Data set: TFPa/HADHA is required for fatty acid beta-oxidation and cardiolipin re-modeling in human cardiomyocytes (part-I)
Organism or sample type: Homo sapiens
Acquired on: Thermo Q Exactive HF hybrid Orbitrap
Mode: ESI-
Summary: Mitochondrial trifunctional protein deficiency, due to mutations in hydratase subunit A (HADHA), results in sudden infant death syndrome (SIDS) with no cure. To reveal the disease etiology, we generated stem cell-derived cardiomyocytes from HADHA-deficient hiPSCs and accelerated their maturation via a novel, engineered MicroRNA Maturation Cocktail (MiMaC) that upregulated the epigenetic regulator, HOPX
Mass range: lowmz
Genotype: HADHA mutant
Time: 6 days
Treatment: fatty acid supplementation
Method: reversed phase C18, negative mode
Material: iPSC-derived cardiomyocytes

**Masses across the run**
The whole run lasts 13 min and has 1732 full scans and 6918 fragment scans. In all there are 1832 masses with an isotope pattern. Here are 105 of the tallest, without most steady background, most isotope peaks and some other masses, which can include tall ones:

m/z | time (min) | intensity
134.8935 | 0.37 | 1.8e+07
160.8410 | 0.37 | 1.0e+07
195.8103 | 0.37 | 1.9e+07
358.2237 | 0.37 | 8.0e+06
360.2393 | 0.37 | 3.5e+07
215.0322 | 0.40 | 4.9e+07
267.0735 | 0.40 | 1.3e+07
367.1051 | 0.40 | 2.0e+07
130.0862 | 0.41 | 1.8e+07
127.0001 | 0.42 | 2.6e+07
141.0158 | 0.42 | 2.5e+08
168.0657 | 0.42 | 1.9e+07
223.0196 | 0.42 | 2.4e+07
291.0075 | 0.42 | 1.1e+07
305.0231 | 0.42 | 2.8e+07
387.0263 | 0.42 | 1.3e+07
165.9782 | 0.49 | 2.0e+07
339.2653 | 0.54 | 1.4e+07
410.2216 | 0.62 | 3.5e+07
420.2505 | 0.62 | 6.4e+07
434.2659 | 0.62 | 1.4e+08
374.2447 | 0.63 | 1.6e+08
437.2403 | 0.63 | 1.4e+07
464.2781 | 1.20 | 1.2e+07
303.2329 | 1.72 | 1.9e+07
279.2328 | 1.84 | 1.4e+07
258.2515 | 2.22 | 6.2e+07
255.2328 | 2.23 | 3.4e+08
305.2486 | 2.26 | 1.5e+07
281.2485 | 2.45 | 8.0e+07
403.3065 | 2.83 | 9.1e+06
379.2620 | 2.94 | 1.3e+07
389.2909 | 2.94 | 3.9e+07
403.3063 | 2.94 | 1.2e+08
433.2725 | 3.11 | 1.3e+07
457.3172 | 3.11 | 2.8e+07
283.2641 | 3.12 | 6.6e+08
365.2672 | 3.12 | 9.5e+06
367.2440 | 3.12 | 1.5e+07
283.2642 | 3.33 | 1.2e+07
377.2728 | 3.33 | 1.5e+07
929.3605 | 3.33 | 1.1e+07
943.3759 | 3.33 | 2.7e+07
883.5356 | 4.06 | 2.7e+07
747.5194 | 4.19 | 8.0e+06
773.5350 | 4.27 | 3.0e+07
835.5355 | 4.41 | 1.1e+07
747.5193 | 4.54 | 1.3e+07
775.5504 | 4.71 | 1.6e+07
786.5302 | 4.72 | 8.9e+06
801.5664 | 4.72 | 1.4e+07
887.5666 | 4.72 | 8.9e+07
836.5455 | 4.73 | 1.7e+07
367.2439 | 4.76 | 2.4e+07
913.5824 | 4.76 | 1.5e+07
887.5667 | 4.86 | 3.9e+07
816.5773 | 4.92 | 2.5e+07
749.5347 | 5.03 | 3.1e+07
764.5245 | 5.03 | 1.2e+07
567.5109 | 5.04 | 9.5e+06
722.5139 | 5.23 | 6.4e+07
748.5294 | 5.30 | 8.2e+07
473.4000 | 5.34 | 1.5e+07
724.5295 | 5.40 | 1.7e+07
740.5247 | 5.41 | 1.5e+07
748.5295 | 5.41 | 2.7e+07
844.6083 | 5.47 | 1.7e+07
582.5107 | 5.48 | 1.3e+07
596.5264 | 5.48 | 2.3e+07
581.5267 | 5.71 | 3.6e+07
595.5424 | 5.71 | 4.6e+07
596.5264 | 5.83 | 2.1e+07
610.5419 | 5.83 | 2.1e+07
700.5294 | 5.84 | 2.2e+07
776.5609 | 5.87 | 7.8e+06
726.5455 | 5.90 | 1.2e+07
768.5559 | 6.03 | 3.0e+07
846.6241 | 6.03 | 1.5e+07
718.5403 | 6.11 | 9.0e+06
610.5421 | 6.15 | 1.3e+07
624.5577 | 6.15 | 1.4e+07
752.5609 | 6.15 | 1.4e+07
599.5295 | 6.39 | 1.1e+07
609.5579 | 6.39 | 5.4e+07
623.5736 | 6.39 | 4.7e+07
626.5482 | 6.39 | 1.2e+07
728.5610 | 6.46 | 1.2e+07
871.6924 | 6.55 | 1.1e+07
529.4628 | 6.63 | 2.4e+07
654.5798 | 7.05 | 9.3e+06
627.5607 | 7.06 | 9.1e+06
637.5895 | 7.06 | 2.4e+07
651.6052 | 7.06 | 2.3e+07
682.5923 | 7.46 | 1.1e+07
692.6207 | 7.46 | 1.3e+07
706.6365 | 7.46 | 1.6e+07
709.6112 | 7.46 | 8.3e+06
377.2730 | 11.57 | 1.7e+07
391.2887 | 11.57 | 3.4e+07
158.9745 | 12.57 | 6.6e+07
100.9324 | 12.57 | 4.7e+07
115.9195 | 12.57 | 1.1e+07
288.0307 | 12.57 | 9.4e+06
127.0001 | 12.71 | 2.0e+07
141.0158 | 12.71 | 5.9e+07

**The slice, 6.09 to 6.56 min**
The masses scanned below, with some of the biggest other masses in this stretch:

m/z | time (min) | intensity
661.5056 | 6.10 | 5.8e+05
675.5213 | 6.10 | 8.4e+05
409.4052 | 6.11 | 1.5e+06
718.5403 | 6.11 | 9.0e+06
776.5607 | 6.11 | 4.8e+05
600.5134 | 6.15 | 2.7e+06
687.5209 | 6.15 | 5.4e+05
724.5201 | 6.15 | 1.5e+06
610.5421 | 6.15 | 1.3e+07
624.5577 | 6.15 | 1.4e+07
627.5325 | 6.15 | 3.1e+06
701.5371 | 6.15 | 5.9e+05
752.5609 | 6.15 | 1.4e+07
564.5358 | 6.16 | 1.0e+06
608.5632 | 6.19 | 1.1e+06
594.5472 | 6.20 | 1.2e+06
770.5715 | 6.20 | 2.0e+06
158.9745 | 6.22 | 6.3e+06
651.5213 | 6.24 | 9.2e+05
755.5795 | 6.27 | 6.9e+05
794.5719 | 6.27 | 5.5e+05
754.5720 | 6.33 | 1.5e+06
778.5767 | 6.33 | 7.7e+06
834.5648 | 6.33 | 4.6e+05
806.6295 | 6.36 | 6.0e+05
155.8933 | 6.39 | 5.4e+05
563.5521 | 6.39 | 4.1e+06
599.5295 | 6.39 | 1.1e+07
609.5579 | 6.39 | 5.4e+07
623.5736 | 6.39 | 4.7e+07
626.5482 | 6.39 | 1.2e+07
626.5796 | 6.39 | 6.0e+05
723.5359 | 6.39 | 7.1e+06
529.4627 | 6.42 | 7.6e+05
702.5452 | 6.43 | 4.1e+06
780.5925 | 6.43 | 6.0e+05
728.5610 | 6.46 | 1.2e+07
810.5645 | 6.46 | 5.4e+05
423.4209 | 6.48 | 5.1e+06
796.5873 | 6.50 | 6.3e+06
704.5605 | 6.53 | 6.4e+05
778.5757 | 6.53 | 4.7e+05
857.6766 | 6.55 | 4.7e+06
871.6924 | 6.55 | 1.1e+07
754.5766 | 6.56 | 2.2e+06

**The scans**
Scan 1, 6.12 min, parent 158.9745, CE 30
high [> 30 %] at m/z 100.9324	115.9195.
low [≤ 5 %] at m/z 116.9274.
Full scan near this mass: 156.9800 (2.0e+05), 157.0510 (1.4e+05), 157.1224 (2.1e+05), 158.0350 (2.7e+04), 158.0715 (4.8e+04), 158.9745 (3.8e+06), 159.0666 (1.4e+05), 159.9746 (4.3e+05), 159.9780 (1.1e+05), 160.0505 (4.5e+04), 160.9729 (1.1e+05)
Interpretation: Reads as inorganic or metal-containing ion. Estimated probability 0.80.

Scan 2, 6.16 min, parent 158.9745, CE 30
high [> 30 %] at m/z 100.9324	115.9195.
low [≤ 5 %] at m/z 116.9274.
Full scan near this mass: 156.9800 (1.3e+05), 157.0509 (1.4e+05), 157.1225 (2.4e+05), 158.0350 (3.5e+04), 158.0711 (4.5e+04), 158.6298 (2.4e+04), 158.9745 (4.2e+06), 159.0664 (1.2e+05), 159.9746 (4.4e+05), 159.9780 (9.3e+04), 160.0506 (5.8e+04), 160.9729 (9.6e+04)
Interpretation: Reads as inorganic or metal-containing ion. Estimated probability 0.80.

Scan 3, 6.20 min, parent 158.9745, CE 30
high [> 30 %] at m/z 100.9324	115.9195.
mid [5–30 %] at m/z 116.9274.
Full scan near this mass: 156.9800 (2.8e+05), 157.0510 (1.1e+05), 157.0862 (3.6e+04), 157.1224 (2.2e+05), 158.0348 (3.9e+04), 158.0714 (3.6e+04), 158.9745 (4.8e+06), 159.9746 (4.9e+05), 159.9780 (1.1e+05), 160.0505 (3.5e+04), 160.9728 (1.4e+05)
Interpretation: Reads as inorganic or metal-containing ion. Estimated probability 0.80.

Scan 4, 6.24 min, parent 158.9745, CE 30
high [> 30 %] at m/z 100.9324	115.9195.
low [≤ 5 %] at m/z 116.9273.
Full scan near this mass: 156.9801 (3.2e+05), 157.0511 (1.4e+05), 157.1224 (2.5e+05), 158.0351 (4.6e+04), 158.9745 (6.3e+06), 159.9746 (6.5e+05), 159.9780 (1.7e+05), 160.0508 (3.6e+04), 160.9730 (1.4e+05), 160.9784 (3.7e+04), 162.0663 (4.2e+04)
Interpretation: Reads as inorganic or metal-containing ion. Estimated probability 0.80.

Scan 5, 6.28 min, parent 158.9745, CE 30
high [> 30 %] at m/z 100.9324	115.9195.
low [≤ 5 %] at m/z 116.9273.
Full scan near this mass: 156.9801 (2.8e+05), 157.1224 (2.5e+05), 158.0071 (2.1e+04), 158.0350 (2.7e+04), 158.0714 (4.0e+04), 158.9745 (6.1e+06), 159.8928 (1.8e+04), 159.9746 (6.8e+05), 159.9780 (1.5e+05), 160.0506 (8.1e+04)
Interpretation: Reads as inorganic or metal-containing ion. Estimated probability 0.80.

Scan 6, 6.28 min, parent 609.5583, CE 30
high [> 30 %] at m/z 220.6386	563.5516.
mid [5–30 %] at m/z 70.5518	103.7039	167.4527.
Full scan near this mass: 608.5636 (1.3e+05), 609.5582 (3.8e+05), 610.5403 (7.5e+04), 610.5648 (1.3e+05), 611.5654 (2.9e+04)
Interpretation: Ion formula C37H73N2O4-; adduct and structure open. A better scan would help confirm this. Much of the strong signal is not assigned to this ion.

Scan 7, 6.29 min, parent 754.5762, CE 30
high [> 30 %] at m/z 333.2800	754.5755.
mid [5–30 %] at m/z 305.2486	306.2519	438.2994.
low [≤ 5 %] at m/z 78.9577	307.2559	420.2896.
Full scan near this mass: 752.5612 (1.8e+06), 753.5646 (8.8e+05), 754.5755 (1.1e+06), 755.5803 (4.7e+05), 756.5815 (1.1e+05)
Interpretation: A weak lead: PE O-38:3, C43H82NO7P, [M-H]-. Estimated probability 0.56.
Peak assignments: 754.5755: C43H81NO7P- precursor; 438.2994: C21H45NO6P-; 333.2800: C22H37O2-; 305.2486: C20H33O2-

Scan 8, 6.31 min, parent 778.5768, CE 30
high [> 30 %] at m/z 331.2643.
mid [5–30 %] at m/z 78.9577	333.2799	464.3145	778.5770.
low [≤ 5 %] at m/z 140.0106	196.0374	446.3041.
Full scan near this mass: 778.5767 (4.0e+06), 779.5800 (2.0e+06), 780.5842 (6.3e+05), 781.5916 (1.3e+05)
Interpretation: A weak lead: PE O-40:5, C45H82NO7P, [M-H]-. Estimated probability 0.52.
Peak assignments: 778.5770: C45H81NO7P- precursor; 464.3145: C23H47NO6P-; 446.3041: C23H45NO5P-; 333.2799: C22H37O2-; 331.2643: C22H35O2-

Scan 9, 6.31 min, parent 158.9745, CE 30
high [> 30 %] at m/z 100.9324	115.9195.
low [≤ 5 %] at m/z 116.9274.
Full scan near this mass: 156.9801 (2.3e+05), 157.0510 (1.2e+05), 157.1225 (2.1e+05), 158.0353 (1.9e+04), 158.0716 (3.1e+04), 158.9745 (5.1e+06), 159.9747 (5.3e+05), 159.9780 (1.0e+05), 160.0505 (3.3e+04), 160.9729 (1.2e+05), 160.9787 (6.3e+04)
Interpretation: Reads as inorganic or metal-containing ion. Estimated probability 0.80.

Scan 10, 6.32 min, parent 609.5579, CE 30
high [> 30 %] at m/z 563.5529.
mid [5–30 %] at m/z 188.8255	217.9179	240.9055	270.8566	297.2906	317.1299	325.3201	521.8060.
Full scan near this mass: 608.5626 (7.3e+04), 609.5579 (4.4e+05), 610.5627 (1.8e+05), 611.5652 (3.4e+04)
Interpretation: Ion formula probably C37H73N2O4-. A better scan would help confirm this. Estimated probability 0.83.
Peak assignments: 563.5529: C36H71N2O2- loss of CH2O2; 297.2906: C18H37N2O-

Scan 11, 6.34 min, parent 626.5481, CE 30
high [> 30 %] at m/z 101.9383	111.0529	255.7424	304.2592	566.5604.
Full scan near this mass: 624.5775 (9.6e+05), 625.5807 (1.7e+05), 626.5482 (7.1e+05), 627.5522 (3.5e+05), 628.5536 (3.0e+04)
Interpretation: Elutes with scan 6, and together they fit one molecule, C36H72N2O2, as [M+HCOO]- there and [M+NO3]- here. Going by this scan only: Reads as inorganic or metal-containing ion. Estimated probability 0.65.

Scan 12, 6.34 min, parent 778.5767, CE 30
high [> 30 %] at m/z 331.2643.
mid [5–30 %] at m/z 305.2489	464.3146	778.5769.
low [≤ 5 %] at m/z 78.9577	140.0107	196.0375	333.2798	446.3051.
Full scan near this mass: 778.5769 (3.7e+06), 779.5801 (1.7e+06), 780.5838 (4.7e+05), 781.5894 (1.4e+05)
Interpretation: A weak lead: PE O-40:5, C45H82NO7P, [M-H]-. Estimated probability 0.52.
Peak assignments: 778.5769: C45H81NO7P- precursor; 464.3146: C23H47NO6P-; 446.3051: C23H45NO5P-; 333.2798: C22H37O2-; 331.2643: C22H35O2-; 305.2489: C20H33O2-

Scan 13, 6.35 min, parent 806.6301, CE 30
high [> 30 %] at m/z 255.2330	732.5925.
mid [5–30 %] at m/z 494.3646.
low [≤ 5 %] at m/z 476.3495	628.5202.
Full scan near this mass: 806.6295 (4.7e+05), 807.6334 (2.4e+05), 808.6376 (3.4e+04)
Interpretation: Ion C44H89NO9P-, likely [M+CH3COO]- of C42H86NO7P; structure open. Estimated probability 0.97. Likely class: Glycerophospholipids.
Peak assignments: 732.5925: C41H83NO7P- loss of C3H6O2; 255.2330: C16H31O2-

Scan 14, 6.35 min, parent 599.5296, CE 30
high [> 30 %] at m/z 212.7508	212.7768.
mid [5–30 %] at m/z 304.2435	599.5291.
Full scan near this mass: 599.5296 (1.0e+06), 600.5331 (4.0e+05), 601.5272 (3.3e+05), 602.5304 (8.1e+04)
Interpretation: Appears at about the same time as scan 6, and together they fit one molecule, C36H72N2O2, as [M+HCOO]- there and [M+Cl]- here. That would make the ion C36H72ClN2O2-.

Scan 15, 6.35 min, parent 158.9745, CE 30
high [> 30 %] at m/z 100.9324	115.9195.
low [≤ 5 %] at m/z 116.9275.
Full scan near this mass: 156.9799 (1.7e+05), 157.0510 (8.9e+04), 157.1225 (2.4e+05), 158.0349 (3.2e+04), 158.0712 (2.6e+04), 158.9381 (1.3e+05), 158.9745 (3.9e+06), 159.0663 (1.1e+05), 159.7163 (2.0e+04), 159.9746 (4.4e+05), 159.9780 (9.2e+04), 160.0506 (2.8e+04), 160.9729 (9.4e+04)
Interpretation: Reads as inorganic or metal-containing ion. Estimated probability 0.80.

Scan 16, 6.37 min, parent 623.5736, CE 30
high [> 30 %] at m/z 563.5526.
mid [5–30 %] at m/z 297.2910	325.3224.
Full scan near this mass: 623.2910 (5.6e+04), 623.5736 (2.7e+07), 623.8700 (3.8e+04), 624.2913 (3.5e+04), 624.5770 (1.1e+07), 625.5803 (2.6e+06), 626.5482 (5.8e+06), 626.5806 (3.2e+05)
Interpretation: Comes out with scan 6, and together they fit one molecule, C36H72N2O2, as [M+HCOO]- there and [M+CH3COO]- here. That would make the ion C38H75N2O4-.
Peak assignments: 563.5526: C36H71N2O2- loss of C2H4O2; 325.3224: C20H41N2O-; 297.2910: C18H37N2O-

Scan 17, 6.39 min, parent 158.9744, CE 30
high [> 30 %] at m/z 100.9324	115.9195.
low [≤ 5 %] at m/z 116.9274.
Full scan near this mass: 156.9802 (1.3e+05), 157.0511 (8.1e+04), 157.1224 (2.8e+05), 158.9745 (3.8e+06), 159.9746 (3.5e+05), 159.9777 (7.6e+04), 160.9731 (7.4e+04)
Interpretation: Reads as inorganic or metal-containing ion. Estimated probability 0.80.

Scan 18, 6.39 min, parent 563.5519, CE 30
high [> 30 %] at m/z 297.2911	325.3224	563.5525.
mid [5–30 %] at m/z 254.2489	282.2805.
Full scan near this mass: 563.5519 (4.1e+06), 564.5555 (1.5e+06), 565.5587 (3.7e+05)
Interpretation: Elutes with scan 6, and together they fit one molecule, C36H72N2O2, as [M+HCOO]- there and [M-H]- here. So this ion is probably C36H71N2O2-.
Structure candidates for C36H72N2O2 [M-H]-, most likely first: N-[2-(hexadecanoylamino)ethyl]octadecanamide, CCCCCCCCCCCCCCCCCC(=O)NCCNC(=O)CCCCCCCCCCCCCCC (0.46); none of these (0.54)
Peak assignments: 563.5525: C36H71N2O2- precursor; 325.3224: C20H41N2O-; 297.2911: C18H37N2O-; 282.2805: C18H36NO-; 254.2489: C16H32NO-

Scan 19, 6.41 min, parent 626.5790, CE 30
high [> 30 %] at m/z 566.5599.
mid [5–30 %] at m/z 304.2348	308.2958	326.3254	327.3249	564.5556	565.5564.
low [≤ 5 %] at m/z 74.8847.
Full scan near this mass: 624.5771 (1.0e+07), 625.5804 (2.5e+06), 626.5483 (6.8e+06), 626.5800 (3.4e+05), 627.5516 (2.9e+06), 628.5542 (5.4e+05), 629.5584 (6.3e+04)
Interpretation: Reads as inorganic or metal-containing ion. Estimated probability 0.80. The spectrum may be mixed.

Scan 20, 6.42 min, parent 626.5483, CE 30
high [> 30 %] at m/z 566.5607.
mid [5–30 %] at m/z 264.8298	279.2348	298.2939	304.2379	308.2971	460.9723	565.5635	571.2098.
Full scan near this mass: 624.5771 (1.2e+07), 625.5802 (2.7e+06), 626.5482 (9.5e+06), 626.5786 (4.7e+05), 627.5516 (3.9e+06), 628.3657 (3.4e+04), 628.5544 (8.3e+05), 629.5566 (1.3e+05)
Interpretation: Appears at about the same time as scan 18, and the two masses fit one molecule, C36H72N2O2, as [M-H]- there and [M+NO3]- here. Without that clue: Reads as inorganic or metal-containing ion. A better scan would help confirm this. Estimated probability 0.78.

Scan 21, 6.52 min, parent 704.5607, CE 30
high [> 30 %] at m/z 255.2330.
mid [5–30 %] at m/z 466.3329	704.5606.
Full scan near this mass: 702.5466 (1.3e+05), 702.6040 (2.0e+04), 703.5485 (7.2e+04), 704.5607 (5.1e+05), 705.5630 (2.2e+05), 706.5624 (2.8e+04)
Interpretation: Ion C39H79NO7P-, likely [M-H]- of C39H80NO7P; structure open. Estimated probability 0.98. Likely class: Glycerophospholipids.
Peak assignments: 704.5606: C39H79NO7P- precursor; 255.2330: C16H31O2-

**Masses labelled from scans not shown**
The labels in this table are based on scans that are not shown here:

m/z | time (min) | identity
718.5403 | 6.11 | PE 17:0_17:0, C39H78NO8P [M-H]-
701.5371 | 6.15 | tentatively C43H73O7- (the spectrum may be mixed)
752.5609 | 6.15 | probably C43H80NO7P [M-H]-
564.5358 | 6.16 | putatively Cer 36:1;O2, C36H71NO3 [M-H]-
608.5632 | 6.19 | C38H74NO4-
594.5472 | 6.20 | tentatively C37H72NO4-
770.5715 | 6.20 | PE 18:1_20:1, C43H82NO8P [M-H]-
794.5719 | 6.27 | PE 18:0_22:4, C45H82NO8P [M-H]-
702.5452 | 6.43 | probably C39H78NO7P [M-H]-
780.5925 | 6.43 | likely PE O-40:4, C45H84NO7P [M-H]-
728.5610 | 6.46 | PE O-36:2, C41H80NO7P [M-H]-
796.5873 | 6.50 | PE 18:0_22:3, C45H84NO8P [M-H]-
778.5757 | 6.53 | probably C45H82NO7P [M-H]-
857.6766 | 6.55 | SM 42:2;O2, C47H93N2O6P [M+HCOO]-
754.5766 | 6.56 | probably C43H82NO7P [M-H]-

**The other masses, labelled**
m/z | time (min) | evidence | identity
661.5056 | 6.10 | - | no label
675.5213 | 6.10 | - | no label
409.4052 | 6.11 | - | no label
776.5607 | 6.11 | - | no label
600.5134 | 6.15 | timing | probably [M+Cl]- of the molecule that gives 564.5358 (putatively Cer 36:1;O2)
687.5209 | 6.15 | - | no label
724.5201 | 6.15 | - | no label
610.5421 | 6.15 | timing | probably [M+HCOO]- of the molecule that gives 564.5358 (putatively Cer 36:1;O2)
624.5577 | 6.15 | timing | probably [M+CH3COO]- of the molecule that gives 564.5358 (putatively Cer 36:1;O2)
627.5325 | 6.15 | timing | probably [M+NO3]- of the molecule that gives 564.5358 (putatively Cer 36:1;O2)
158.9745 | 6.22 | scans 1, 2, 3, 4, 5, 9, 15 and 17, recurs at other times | probably an inorganic or metal-containing ion (perhaps background, or a peak's tail)
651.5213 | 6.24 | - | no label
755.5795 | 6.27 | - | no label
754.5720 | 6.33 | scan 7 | tentatively PE O-38:3, C43H82NO7P [M-H]-
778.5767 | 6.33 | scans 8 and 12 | tentatively PE O-40:5, C45H82NO7P [M-H]-
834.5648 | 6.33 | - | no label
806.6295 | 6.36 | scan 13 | probably C42H86NO7P [M+CH3COO]-
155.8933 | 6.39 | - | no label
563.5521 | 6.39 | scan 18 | probably C36H72N2O2 [M-H]-
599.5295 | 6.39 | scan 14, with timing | probably [M+Cl]- of the molecule that gives 563.5521 (C36H72N2O2)
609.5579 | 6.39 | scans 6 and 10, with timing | probably [M+HCOO]- of the molecule that gives 563.5521 (C36H72N2O2)
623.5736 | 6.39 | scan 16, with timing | probably [M+CH3COO]- of the molecule that gives 563.5521 (C36H72N2O2)
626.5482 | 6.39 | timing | probably [M+NO3]- of the molecule that gives 563.5521 (C36H72N2O2)
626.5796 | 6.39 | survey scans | probably an isotope peak of 623.5736
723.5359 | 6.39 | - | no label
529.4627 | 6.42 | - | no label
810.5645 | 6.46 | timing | probably [M-H+CH3COONa]- of the molecule that gives 728.5610 (PE O-36:2)
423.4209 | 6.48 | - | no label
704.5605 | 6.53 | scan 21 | probably C39H80NO7P [M-H]-
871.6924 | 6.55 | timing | probably [M+CH3COO]- of the molecule that gives 857.6766 (SM 42:2;O2)

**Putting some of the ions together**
- At 6.16 min, 5 masses probably come from one molecule, putatively Cer 36:1;O2 (C36H71NO3): 564.5358 [M-H]-, 610.5421 [M+HCOO]-, 624.5577 [M+CH3COO]-, 600.5134 [M+Cl]- and 627.5325 [M+NO3]-.
- At 6.39 min, 5 masses probably come from one molecule, C36H72N2O2: 563.5521 [M-H]-, 609.5579 [M+HCOO]-, 623.5736 [M+CH3COO]-, 599.5295 [M+Cl]- and 626.5482 [M+NO3]-.
- At 6.46 min, 2 masses probably come from one molecule, PE O-36:2 (C41H80NO7P): 728.5610 [M-H]- and 810.5645 [M-H+CH3COONa]-.
- At 6.55 min, 2 masses probably come from one molecule, SM 42:2;O2 (C47H93N2O6P): 857.6766 [M+HCOO]- and 871.6924 [M+CH3COO]-.